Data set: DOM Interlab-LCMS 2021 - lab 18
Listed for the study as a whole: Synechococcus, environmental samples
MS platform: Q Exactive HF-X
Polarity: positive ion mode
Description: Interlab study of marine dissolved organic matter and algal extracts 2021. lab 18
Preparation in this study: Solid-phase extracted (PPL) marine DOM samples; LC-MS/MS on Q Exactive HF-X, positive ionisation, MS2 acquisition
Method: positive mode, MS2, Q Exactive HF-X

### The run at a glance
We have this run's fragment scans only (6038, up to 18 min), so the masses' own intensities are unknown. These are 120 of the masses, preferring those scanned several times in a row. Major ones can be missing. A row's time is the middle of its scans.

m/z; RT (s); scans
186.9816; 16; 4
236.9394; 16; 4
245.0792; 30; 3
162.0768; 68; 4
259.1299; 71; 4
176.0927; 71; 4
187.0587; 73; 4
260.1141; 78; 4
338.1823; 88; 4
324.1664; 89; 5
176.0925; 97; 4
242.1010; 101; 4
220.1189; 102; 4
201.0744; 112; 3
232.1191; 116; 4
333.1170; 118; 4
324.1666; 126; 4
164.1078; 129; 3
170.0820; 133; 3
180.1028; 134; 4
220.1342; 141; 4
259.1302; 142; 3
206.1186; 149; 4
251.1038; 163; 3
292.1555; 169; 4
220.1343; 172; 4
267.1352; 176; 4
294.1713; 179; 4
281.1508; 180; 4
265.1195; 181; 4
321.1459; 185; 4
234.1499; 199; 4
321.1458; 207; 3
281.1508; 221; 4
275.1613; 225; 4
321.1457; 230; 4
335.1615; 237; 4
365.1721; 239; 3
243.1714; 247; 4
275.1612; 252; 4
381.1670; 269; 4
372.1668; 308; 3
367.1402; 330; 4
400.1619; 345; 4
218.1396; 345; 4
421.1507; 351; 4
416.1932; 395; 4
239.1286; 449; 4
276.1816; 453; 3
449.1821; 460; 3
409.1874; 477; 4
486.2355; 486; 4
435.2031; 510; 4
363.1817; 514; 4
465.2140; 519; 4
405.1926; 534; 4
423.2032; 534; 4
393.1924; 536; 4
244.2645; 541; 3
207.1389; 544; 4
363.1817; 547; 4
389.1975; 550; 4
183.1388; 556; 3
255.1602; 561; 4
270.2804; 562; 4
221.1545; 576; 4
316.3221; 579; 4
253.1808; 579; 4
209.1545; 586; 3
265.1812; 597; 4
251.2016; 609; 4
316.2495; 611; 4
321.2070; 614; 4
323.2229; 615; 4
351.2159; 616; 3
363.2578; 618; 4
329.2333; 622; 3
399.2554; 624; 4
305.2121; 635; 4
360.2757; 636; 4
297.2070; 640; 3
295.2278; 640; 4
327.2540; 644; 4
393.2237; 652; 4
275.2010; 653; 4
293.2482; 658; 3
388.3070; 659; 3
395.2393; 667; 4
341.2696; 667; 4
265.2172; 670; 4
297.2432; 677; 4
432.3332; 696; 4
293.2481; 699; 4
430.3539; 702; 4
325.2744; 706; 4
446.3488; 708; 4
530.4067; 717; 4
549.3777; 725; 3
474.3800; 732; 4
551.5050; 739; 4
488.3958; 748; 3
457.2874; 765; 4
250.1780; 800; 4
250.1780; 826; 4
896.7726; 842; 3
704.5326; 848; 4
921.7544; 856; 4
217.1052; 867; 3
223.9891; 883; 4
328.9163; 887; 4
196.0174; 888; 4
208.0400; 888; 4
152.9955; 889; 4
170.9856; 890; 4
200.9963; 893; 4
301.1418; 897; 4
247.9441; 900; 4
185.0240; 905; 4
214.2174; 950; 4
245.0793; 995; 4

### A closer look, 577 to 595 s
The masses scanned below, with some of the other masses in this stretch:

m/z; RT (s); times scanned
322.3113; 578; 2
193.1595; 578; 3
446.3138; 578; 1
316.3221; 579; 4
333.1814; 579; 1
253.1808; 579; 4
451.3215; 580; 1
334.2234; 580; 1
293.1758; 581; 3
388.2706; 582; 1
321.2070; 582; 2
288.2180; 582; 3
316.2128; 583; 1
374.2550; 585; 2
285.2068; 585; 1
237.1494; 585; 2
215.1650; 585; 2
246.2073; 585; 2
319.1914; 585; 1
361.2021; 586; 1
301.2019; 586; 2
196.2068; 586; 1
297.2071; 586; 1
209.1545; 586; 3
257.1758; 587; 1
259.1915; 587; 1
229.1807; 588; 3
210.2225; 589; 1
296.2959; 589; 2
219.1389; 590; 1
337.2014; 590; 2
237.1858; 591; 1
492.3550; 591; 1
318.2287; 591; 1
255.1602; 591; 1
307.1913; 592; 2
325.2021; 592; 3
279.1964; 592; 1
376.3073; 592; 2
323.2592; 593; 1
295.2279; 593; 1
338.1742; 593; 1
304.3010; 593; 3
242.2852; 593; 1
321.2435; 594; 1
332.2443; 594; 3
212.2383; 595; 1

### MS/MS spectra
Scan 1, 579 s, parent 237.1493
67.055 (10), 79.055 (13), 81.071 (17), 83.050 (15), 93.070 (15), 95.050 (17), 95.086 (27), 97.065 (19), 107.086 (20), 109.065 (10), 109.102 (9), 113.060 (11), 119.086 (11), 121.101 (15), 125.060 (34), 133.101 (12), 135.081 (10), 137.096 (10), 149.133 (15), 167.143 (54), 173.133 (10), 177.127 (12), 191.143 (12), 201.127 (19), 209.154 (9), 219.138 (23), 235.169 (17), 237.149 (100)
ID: The ion is C14H21O3+.
Peak formulas, by exact mass:
- m/z 67.055 C5H7+
- m/z 79.055 C6H7+
- m/z 81.071 C6H9+
- m/z 83.050 C5H7O+
- m/z 93.070 C7H9+
- m/z 95.050 C6H7O+
- m/z 95.086 C7H11+
- m/z 97.065 C6H9O+
- m/z 107.086 C8H11+
- m/z 109.065 C7H9O+
- m/z 109.102 C8H13+
- m/z 113.060 C6H9O2+
- m/z 119.086 C9H11+
- m/z 121.101 C9H13+
- m/z 125.060 C7H9O2+
- m/z 133.101 C10H13+
- m/z 135.081 C9H11O+
- m/z 137.096 C9H13O+
- m/z 149.133 C11H17+
- m/z 167.143 C11H19O+
- m/z 173.133 C13H17+
- m/z 177.127 C12H17O+
- m/z 191.143 C13H19O+
- m/z 201.127 C14H17O+
- m/z 209.154 C13H21O2+
- m/z 219.138 C14H19O2+
- m/z 237.149 C14H21O3+ precursor

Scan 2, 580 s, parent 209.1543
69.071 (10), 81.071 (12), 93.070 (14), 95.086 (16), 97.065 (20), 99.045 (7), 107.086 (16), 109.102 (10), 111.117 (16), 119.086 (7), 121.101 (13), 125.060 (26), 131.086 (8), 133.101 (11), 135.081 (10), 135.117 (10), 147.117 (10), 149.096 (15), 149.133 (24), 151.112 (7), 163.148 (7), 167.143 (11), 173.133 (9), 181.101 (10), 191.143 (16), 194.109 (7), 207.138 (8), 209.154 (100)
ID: The ion is C13H21O2+.
Peak formulas, by exact mass:
- m/z 69.071 C5H9+
- m/z 81.071 C6H9+
- m/z 93.070 C7H9+
- m/z 95.086 C7H11+
- m/z 97.065 C6H9O+
- m/z 99.045 C5H7O2+
- m/z 107.086 C8H11+
- m/z 109.102 C8H13+
- m/z 111.117 C8H15+
- m/z 119.086 C9H11+
- m/z 121.101 C9H13+
- m/z 125.060 C7H9O2+
- m/z 131.086 C10H11+
- m/z 133.101 C10H13+
- m/z 135.081 C9H11O+
- m/z 135.117 C10H15+
- m/z 147.117 C11H15+
- m/z 149.096 C10H13O+
- m/z 149.133 C11H17+
- m/z 151.112 C10H15O+
- m/z 163.148 C12H19+
- m/z 167.143 C11H19O+
- m/z 173.133 C13H17+
- m/z 191.143 C13H19O+
- m/z 209.154 C13H21O2+ precursor

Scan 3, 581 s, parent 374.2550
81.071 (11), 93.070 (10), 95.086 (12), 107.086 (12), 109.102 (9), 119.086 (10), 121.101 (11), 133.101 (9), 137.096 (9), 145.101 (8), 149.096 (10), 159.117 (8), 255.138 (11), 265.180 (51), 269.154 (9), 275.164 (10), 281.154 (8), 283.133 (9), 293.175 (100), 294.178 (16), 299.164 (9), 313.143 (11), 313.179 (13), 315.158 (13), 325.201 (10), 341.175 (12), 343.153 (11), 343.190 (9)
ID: Tentative composition C19H36NO6+.
Peak formulas, by exact mass:
- m/z 81.071 C6H9+
- m/z 93.070 C7H9+
- m/z 95.086 C7H11+
- m/z 107.086 C8H11+
- m/z 109.102 C8H13+
- m/z 119.086 C9H11+
- m/z 121.101 C9H13+
- m/z 133.101 C10H13+
- m/z 137.096 C9H13O+
- m/z 145.101 C11H13+
- m/z 149.096 C10H13O+
- m/z 159.117 C12H15+
- m/z 265.180 C16H25O3+
- m/z 275.164 C17H23O3+
- m/z 293.175 C17H25O4+
- m/z 325.201 C18H29O5+

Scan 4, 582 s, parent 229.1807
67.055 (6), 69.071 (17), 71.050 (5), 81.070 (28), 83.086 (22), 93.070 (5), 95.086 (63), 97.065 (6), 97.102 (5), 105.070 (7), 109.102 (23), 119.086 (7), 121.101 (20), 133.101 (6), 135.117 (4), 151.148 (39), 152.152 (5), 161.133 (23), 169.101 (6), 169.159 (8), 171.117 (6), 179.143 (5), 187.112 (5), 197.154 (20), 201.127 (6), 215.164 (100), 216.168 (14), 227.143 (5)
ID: C13H25O3+; most likely C13H24O3 as [M+H]+. No structure assigned.
Peak formulas, by exact mass:
- m/z 67.055 C5H7+
- m/z 69.071 C5H9+
- m/z 71.050 C4H7O+
- m/z 81.070 C6H9+
- m/z 83.086 C6H11+
- m/z 93.070 C7H9+
- m/z 95.086 C7H11+
- m/z 97.065 C6H9O+
- m/z 97.102 C7H13+
- m/z 105.070 C8H9+
- m/z 109.102 C8H13+
- m/z 119.086 C9H11+
- m/z 121.101 C9H13+
- m/z 133.101 C10H13+
- m/z 135.117 C10H15+
- m/z 151.148 C11H19+
- m/z 161.133 C12H17+
- m/z 169.159 C11H21O+
- m/z 179.143 C12H19O+
- m/z 197.154 C12H21O2+
- m/z 215.164 C12H23O3+

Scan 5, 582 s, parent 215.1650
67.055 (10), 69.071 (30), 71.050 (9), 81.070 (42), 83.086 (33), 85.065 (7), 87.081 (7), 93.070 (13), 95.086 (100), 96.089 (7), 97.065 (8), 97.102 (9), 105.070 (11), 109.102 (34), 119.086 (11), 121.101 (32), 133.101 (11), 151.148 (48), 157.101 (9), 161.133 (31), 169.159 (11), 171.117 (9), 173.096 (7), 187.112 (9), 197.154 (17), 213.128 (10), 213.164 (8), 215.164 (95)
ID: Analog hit: Dodecanedioic acid | O=C(O)CCCCCCCCCCC(=O)O | [M+H-H2O]+ | delta +2.0157 | +H2. That gives C12H23O3+. Treat the relationship as a lead only.
Peak formulas, by exact mass:
- m/z 67.055 C5H7+
- m/z 69.071 C5H9+
- m/z 71.050 C4H7O+
- m/z 81.070 C6H9+
- m/z 83.086 C6H11+
- m/z 85.065 C5H9O+
- m/z 87.081 C5H11O+
- m/z 93.070 C7H9+
- m/z 95.086 C7H11+
- m/z 97.065 C6H9O+
- m/z 97.102 C7H13+
- m/z 105.070 C8H9+
- m/z 109.102 C8H13+
- m/z 119.086 C9H11+
- m/z 121.101 C9H13+
- m/z 133.101 C10H13+
- m/z 151.148 C11H19+
- m/z 161.133 C12H17+
- m/z 169.159 C11H21O+
- m/z 215.164 C12H23O3+ precursor

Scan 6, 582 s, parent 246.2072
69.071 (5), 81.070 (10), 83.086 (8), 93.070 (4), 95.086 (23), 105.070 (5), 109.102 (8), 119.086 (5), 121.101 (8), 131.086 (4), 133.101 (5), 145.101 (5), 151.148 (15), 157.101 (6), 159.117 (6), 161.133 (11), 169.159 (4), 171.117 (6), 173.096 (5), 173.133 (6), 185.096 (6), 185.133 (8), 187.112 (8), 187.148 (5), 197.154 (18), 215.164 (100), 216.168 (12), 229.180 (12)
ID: Comes out with scan 4, and together they fit one molecule, C13H24O3, as [M+H]+ there and [M+NH4]+ here. The ion is then C13H28NO3+.
Ranked candidates for C13H24O3 [M+NH4]+:
- methyl 11-oxododecanoate, COC(=O)CCCCCCCCCC(C)=O, p=0.12
- other, p=0.88
Peak formulas, by exact mass:
- m/z 69.071 C5H9+
- m/z 81.070 C6H9+
- m/z 83.086 C6H11+
- m/z 93.070 C7H9+
- m/z 95.086 C7H11+
- m/z 105.070 C8H9+
- m/z 109.102 C8H13+
- m/z 119.086 C9H11+
- m/z 121.101 C9H13+
- m/z 131.086 C10H11+
- m/z 133.101 C10H13+
- m/z 151.148 C11H19+
- m/z 161.133 C12H17+
- m/z 169.159 C11H21O+
- m/z 197.154 C12H21O2+
- m/z 215.164 C12H23O3+
- m/z 229.180 C13H25O3+

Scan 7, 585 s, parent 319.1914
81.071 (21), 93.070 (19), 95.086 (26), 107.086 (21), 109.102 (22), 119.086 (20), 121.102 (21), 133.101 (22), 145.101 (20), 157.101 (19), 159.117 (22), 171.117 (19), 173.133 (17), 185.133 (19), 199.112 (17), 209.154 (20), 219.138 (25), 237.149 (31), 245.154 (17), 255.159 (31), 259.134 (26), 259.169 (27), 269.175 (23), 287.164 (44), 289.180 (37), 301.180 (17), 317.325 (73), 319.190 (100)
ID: C19H27O4+; most likely C19H26O4 as [M+H]+. No structure assigned.
Peak formulas, by exact mass:
- m/z 81.071 C6H9+
- m/z 93.070 C7H9+
- m/z 95.086 C7H11+
- m/z 107.086 C8H11+
- m/z 109.102 C8H13+
- m/z 119.086 C9H11+
- m/z 121.102 C9H13+
- m/z 133.101 C10H13+
- m/z 145.101 C11H13+
- m/z 157.101 C12H13+
- m/z 159.117 C12H15+
- m/z 171.117 C13H15+
- m/z 173.133 C13H17+
- m/z 185.133 C14H17+
- m/z 199.112 C14H15O+
- m/z 209.154 C13H21O2+
- m/z 219.138 C14H19O2+
- m/z 237.149 C14H21O3+
- m/z 245.154 C16H21O2+
- m/z 255.159 C14H23O4+
- m/z 259.134 C16H19O3+
- m/z 259.169 C17H23O2+
- m/z 269.175 C15H25O4+
- m/z 287.164 C18H23O3+
- m/z 289.180 C18H25O3+
- m/z 301.180 C19H25O3+
- m/z 319.190 C19H27O4+ precursor

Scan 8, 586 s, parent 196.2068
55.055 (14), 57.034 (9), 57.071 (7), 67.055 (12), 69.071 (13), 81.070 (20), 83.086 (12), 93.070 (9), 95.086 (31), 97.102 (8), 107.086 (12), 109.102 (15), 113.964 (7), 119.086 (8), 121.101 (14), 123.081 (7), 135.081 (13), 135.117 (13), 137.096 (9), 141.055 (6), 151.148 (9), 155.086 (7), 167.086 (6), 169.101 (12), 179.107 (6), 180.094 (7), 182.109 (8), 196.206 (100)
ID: The ion is C13H26N+.

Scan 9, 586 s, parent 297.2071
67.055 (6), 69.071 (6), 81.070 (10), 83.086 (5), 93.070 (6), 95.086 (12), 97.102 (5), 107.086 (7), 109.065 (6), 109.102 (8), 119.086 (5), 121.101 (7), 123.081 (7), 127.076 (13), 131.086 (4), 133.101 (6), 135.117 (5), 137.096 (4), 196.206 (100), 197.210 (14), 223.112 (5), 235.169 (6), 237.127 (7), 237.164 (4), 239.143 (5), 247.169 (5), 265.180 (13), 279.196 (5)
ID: Tentative composition C17H29O4+. This ion alone may not settle the call. Much of the strong signal is not assigned to this ion.

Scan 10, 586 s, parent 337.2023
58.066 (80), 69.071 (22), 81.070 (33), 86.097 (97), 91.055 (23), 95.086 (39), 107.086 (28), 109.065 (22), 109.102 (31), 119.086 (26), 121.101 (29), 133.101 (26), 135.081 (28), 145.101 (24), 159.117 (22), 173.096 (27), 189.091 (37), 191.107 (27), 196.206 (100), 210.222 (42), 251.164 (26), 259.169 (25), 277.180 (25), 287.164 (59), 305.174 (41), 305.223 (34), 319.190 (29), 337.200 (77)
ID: Precursor loses H2O to 319.190, C2H4O2 to 277.180. Low-mass fragments fit 159.117 C12H15+, 145.101 C11H13+, 133.101 C10H13+, 121.101 C9H13+, 119.086 C9H11+, 109.102 C8H13+, 107.086 C8H11+, 95.086 C7H11+, 91.055 C7H7+, 86.097 C5H12N+, 81.070 C6H9+, 69.071 C5H9+, 58.066 C3H8N+. Possible markers: 91.055 (benzyl or tropylium), 86.097 (leucine or isoleucine immonium). No confident formula. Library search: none.

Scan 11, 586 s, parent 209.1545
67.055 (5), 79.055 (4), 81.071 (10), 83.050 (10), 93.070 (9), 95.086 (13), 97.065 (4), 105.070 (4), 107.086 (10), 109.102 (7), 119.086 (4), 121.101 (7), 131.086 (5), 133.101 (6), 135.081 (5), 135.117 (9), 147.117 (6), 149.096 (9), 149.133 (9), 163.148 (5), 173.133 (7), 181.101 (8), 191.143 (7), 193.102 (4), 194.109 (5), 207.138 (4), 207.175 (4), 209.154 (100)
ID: The ion is C13H21O2+.
Peak formulas, by exact mass:
- m/z 67.055 C5H7+
- m/z 79.055 C6H7+
- m/z 81.071 C6H9+
- m/z 83.050 C5H7O+
- m/z 93.070 C7H9+
- m/z 95.086 C7H11+
- m/z 97.065 C6H9O+
- m/z 105.070 C8H9+
- m/z 107.086 C8H11+
- m/z 109.102 C8H13+
- m/z 119.086 C9H11+
- m/z 121.101 C9H13+
- m/z 131.086 C10H11+
- m/z 133.101 C10H13+
- m/z 135.081 C9H11O+
- m/z 135.117 C10H15+
- m/z 147.117 C11H15+
- m/z 149.096 C10H13O+
- m/z 149.133 C11H17+
- m/z 163.148 C12H19+
- m/z 173.133 C13H17+
- m/z 191.143 C13H19O+
- m/z 209.154 C13H21O2+ precursor

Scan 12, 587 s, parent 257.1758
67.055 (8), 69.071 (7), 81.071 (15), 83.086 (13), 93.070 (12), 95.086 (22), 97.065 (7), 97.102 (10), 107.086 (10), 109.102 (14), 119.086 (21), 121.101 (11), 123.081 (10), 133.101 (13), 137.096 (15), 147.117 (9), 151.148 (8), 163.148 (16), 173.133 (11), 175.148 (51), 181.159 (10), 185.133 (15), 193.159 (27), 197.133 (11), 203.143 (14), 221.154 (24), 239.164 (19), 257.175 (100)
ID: The ion is C14H25O4+. Likely class: Fatty Acyls.
Peak formulas, by exact mass:
- m/z 67.055 C5H7+
- m/z 69.071 C5H9+
- m/z 81.071 C6H9+
- m/z 83.086 C6H11+
- m/z 93.070 C7H9+
- m/z 95.086 C7H11+
- m/z 97.065 C6H9O+
- m/z 97.102 C7H13+
- m/z 107.086 C8H11+
- m/z 109.102 C8H13+
- m/z 119.086 C9H11+
- m/z 121.101 C9H13+
- m/z 123.081 C8H11O+
- m/z 133.101 C10H13+
- m/z 137.096 C9H13O+
- m/z 147.117 C11H15+
- m/z 151.148 C11H19+
- m/z 163.148 C12H19+
- m/z 173.133 C13H17+
- m/z 175.148 C13H19+
- m/z 181.159 C12H21O+
- m/z 185.133 C14H17+
- m/z 193.159 C13H21O+
- m/z 203.143 C14H19O+
- m/z 221.154 C14H21O2+
- m/z 239.164 C14H23O3+
- m/z 257.175 C14H25O4+ precursor

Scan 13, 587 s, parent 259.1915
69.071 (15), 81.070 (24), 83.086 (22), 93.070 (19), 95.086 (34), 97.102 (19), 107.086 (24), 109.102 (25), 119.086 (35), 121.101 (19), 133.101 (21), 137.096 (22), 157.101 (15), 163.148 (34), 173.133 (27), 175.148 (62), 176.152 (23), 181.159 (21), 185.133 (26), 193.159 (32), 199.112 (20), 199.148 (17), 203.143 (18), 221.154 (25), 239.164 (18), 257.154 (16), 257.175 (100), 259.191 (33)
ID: C14H27O4+; most likely C14H26O4 as [M+H]+. No structure assigned.
Peak formulas, by exact mass:
- m/z 69.071 C5H9+
- m/z 81.070 C6H9+
- m/z 83.086 C6H11+
- m/z 93.070 C7H9+
- m/z 95.086 C7H11+
- m/z 97.102 C7H13+
- m/z 107.086 C8H11+
- m/z 109.102 C8H13+
- m/z 119.086 C9H11+
- m/z 121.101 C9H13+
- m/z 133.101 C10H13+
- m/z 137.096 C9H13O+
- m/z 157.101 C12H13+
- m/z 163.148 C12H19+
- m/z 173.133 C13H17+
- m/z 175.148 C13H19+
- m/z 181.159 C12H21O+
- m/z 193.159 C13H21O+
- m/z 259.191 C14H27O4+ precursor

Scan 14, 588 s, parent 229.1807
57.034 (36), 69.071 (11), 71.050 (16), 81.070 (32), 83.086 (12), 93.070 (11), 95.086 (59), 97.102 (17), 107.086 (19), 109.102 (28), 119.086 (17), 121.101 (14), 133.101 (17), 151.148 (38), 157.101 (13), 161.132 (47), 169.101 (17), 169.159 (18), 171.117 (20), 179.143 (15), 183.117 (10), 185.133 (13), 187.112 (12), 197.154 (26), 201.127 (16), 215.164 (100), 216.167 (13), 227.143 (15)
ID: C13H25O3+; most likely C13H24O3 as [M+H]+. No structure assigned.
Peak formulas, by exact mass:
- m/z 57.034 C3H5O+
- m/z 69.071 C5H9+
- m/z 71.050 C4H7O+
- m/z 81.070 C6H9+
- m/z 83.086 C6H11+
- m/z 93.070 C7H9+
- m/z 95.086 C7H11+
- m/z 97.102 C7H13+
- m/z 107.086 C8H11+
- m/z 109.102 C8H13+
- m/z 119.086 C9H11+
- m/z 121.101 C9H13+
- m/z 133.101 C10H13+
- m/z 151.148 C11H19+
- m/z 161.132 C12H17+
- m/z 169.159 C11H21O+
- m/z 179.143 C12H19O+
- m/z 197.154 C12H21O2+
- m/z 215.164 C12H23O3+

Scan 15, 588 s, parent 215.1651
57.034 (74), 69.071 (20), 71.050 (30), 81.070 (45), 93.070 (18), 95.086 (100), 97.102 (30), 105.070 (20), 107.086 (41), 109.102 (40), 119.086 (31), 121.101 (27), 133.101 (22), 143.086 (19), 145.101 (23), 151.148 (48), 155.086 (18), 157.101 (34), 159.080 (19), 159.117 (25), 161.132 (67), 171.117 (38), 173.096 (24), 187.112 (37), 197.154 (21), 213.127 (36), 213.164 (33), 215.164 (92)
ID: The ion is C12H23O3+.
Peak formulas, by exact mass:
- m/z 57.034 C3H5O+
- m/z 69.071 C5H9+
- m/z 71.050 C4H7O+
- m/z 81.070 C6H9+
- m/z 93.070 C7H9+
- m/z 95.086 C7H11+
- m/z 97.102 C7H13+
- m/z 105.070 C8H9+
- m/z 107.086 C8H11+
- m/z 109.102 C8H13+
- m/z 119.086 C9H11+
- m/z 121.101 C9H13+
- m/z 133.101 C10H13+
- m/z 145.101 C11H13+
- m/z 151.148 C11H19+
- m/z 161.132 C12H17+
- m/z 197.154 C12H21O2+
- m/z 215.164 C12H23O3+ precursor

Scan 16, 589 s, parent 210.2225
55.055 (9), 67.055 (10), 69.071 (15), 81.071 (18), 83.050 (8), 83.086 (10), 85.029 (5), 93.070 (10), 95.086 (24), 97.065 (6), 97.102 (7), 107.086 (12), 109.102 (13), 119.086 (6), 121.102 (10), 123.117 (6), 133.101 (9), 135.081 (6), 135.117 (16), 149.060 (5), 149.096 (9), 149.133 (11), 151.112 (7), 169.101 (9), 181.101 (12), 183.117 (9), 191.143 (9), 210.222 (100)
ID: The ion is C14H28N+.

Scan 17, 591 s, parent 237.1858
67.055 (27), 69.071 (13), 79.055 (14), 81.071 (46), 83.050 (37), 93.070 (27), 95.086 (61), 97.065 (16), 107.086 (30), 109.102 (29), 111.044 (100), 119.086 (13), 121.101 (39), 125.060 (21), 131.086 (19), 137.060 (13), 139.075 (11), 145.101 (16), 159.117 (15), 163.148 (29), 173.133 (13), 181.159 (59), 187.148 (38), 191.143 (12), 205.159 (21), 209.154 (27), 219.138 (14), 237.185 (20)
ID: The ion is C15H25O2+.
Peak formulas, by exact mass:
- m/z 67.055 C5H7+
- m/z 69.071 C5H9+
- m/z 79.055 C6H7+
- m/z 81.071 C6H9+
- m/z 83.050 C5H7O+
- m/z 93.070 C7H9+
- m/z 95.086 C7H11+
- m/z 97.065 C6H9O+
- m/z 107.086 C8H11+
- m/z 109.102 C8H13+
- m/z 111.044 C6H7O2+
- m/z 119.086 C9H11+
- m/z 121.101 C9H13+
- m/z 125.060 C7H9O2+
- m/z 137.060 C8H9O2+
- m/z 139.075 C8H11O2+
- m/z 159.117 C12H15+
- m/z 163.148 C12H19+
- m/z 173.133 C13H17+
- m/z 181.159 C12H21O+
- m/z 187.148 C14H19+
- m/z 191.143 C13H19O+
- m/z 205.159 C14H21O+
- m/z 209.154 C13H21O2+
- m/z 237.185 C15H25O2+ precursor

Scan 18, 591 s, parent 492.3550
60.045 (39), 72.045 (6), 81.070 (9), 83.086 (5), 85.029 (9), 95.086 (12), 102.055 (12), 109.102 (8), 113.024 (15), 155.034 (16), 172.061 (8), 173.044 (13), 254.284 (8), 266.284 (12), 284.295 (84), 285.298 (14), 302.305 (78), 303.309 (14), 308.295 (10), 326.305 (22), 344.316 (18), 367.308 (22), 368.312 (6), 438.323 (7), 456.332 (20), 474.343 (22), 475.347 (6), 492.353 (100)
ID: C25H50NO8+; most likely C25H49NO8 as [M+H]+. No structure assigned.
Peak formulas, by exact mass:
- m/z 60.045 C2H6NO+
- m/z 72.045 C3H6NO+
- m/z 81.070 C6H9+
- m/z 83.086 C6H11+
- m/z 85.029 C4H5O2+
- m/z 95.086 C7H11+
- m/z 102.055 C4H8NO2+
- m/z 109.102 C8H13+
- m/z 113.024 C5H5O3+
- m/z 155.034 C7H7O4+
- m/z 172.061 C7H10NO4+
- m/z 173.044 C7H9O5+
- m/z 254.284 C17H36N+
- m/z 266.284 C18H36N+
- m/z 284.295 C18H38NO+
- m/z 302.305 C18H40NO2+
- m/z 308.295 C20H38NO+
- m/z 326.305 C20H40NO2+
- m/z 344.316 C20H42NO3+
- m/z 438.323 C25H44NO5+
- m/z 456.332 C25H46NO6+
- m/z 474.343 C25H48NO7+
- m/z 492.353 C25H50NO8+ precursor

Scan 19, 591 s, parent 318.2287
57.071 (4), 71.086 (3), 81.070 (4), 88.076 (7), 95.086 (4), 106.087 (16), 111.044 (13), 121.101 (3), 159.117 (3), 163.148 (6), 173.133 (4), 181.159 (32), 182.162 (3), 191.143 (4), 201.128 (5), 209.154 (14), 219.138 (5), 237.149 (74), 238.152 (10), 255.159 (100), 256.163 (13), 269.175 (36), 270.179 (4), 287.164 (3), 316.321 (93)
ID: C16H32NO5+; most likely C16H28O5 as [M+NH4]+. No structure assigned.
Peak formulas, by exact mass:
- m/z 95.086 C7H11+
- m/z 111.044 C6H7O2+
- m/z 163.148 C12H19+
- m/z 173.133 C13H17+
- m/z 181.159 C12H21O+
- m/z 191.143 C13H19O+
- m/z 201.128 C14H17O+
- m/z 209.154 C13H21O2+
- m/z 219.138 C14H19O2+
- m/z 237.149 C14H21O3+
- m/z 255.159 C14H23O4+
- m/z 269.175 C15H25O4+

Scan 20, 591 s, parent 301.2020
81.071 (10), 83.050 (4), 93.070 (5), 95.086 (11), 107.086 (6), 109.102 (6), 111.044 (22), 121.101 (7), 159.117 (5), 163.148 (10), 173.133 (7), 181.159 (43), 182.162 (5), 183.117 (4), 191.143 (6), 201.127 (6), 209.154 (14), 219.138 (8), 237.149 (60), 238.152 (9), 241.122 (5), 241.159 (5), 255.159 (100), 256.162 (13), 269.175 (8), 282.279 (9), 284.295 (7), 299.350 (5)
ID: Comes out with scan 19, and together they fit one molecule, C16H28O5, as [M+NH4]+ there and [M+H]+ here. The ion is then C16H29O5+.
Peak formulas, by exact mass:
- m/z 81.071 C6H9+
- m/z 83.050 C5H7O+
- m/z 93.070 C7H9+
- m/z 95.086 C7H11+
- m/z 107.086 C8H11+
- m/z 109.102 C8H13+
- m/z 111.044 C6H7O2+
- m/z 121.101 C9H13+
- m/z 159.117 C12H15+
- m/z 163.148 C12H19+
- m/z 173.133 C13H17+
- m/z 181.159 C12H21O+
- m/z 183.117 C14H15+
- m/z 191.143 C13H19O+
- m/z 201.127 C14H17O+
- m/z 209.154 C13H21O2+
- m/z 219.138 C14H19O2+
- m/z 237.149 C14H21O3+
- m/z 255.159 C14H23O4+
- m/z 269.175 C15H25O4+

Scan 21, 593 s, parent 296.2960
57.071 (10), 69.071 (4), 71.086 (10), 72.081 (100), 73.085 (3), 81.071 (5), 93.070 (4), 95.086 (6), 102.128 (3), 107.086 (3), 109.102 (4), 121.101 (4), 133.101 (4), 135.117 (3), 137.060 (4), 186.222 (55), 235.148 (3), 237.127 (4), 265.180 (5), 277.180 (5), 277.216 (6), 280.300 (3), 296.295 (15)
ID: Tentative composition C19H38NO+.
Peak formulas, by exact mass:
- m/z 57.071 C4H9+
- m/z 71.086 C5H11+
- m/z 72.081 C4H10N+
- m/z 81.071 C6H9+
- m/z 93.070 C7H9+
- m/z 95.086 C7H11+
- m/z 109.102 C8H13+
- m/z 121.101 C9H13+
- m/z 186.222 C12H28N+
- m/z 296.295 C19H38NO+ precursor

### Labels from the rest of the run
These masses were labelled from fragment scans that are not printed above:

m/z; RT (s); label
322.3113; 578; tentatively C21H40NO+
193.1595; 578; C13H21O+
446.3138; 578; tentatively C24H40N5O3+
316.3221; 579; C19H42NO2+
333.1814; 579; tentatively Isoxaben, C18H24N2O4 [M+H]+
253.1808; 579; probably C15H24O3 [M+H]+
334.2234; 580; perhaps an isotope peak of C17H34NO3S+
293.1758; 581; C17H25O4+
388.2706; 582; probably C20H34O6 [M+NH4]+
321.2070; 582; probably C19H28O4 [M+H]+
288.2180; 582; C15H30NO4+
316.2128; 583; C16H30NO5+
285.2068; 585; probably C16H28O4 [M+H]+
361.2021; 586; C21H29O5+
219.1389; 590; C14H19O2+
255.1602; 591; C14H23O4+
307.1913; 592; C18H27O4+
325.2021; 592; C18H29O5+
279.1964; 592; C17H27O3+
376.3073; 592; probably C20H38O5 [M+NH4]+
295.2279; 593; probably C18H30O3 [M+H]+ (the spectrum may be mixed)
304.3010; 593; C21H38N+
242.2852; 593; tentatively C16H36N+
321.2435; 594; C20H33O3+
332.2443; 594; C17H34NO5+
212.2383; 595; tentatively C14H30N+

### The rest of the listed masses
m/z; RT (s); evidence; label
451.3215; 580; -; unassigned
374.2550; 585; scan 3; tentatively C19H36NO6+
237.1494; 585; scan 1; C14H21O3+
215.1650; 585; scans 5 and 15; C12H23O3+
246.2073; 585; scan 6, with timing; probably [M+NH4]+ of the molecule that gives 229.1807 (C13H24O3)
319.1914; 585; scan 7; probably C19H26O4 [M+H]+
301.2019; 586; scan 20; probably C16H28O5 [M+H]+
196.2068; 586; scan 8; probably C13H26N+
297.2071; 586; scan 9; tentatively C17H29O4+ (the spectrum may be mixed)
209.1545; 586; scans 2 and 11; C13H21O2+
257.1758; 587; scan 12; C14H25O4+
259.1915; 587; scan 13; probably C14H26O4 [M+H]+
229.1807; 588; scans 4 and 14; probably C13H24O3 [M+H]+
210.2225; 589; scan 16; probably C14H28N+
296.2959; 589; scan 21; tentatively C19H38NO+
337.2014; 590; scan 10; unassigned
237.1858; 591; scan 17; C15H25O2+
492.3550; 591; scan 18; probably C25H49NO8 [M+H]+
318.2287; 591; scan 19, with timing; probably [M+NH4]+ of the molecule that gives 301.2019 (C16H28O5)
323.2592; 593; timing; probably [M+H-2H2O]+ of the molecule that gives 376.3073 (C20H38O5)
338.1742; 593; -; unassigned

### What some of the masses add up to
- At 586 s, 2 masses probably come from one molecule, C16H28O5: 301.2019 [M+H]+ and 318.2287 [M+NH4]+.
- At 588 s, 2 masses probably come from one molecule, C13H24O3: 229.1807 [M+H]+ and 246.2073 [M+NH4]+.
- At 592 s, 2 masses probably come from one molecule, C20H38O5: 376.3073 [M+NH4]+ and 323.2592 [M+H-2H2O]+.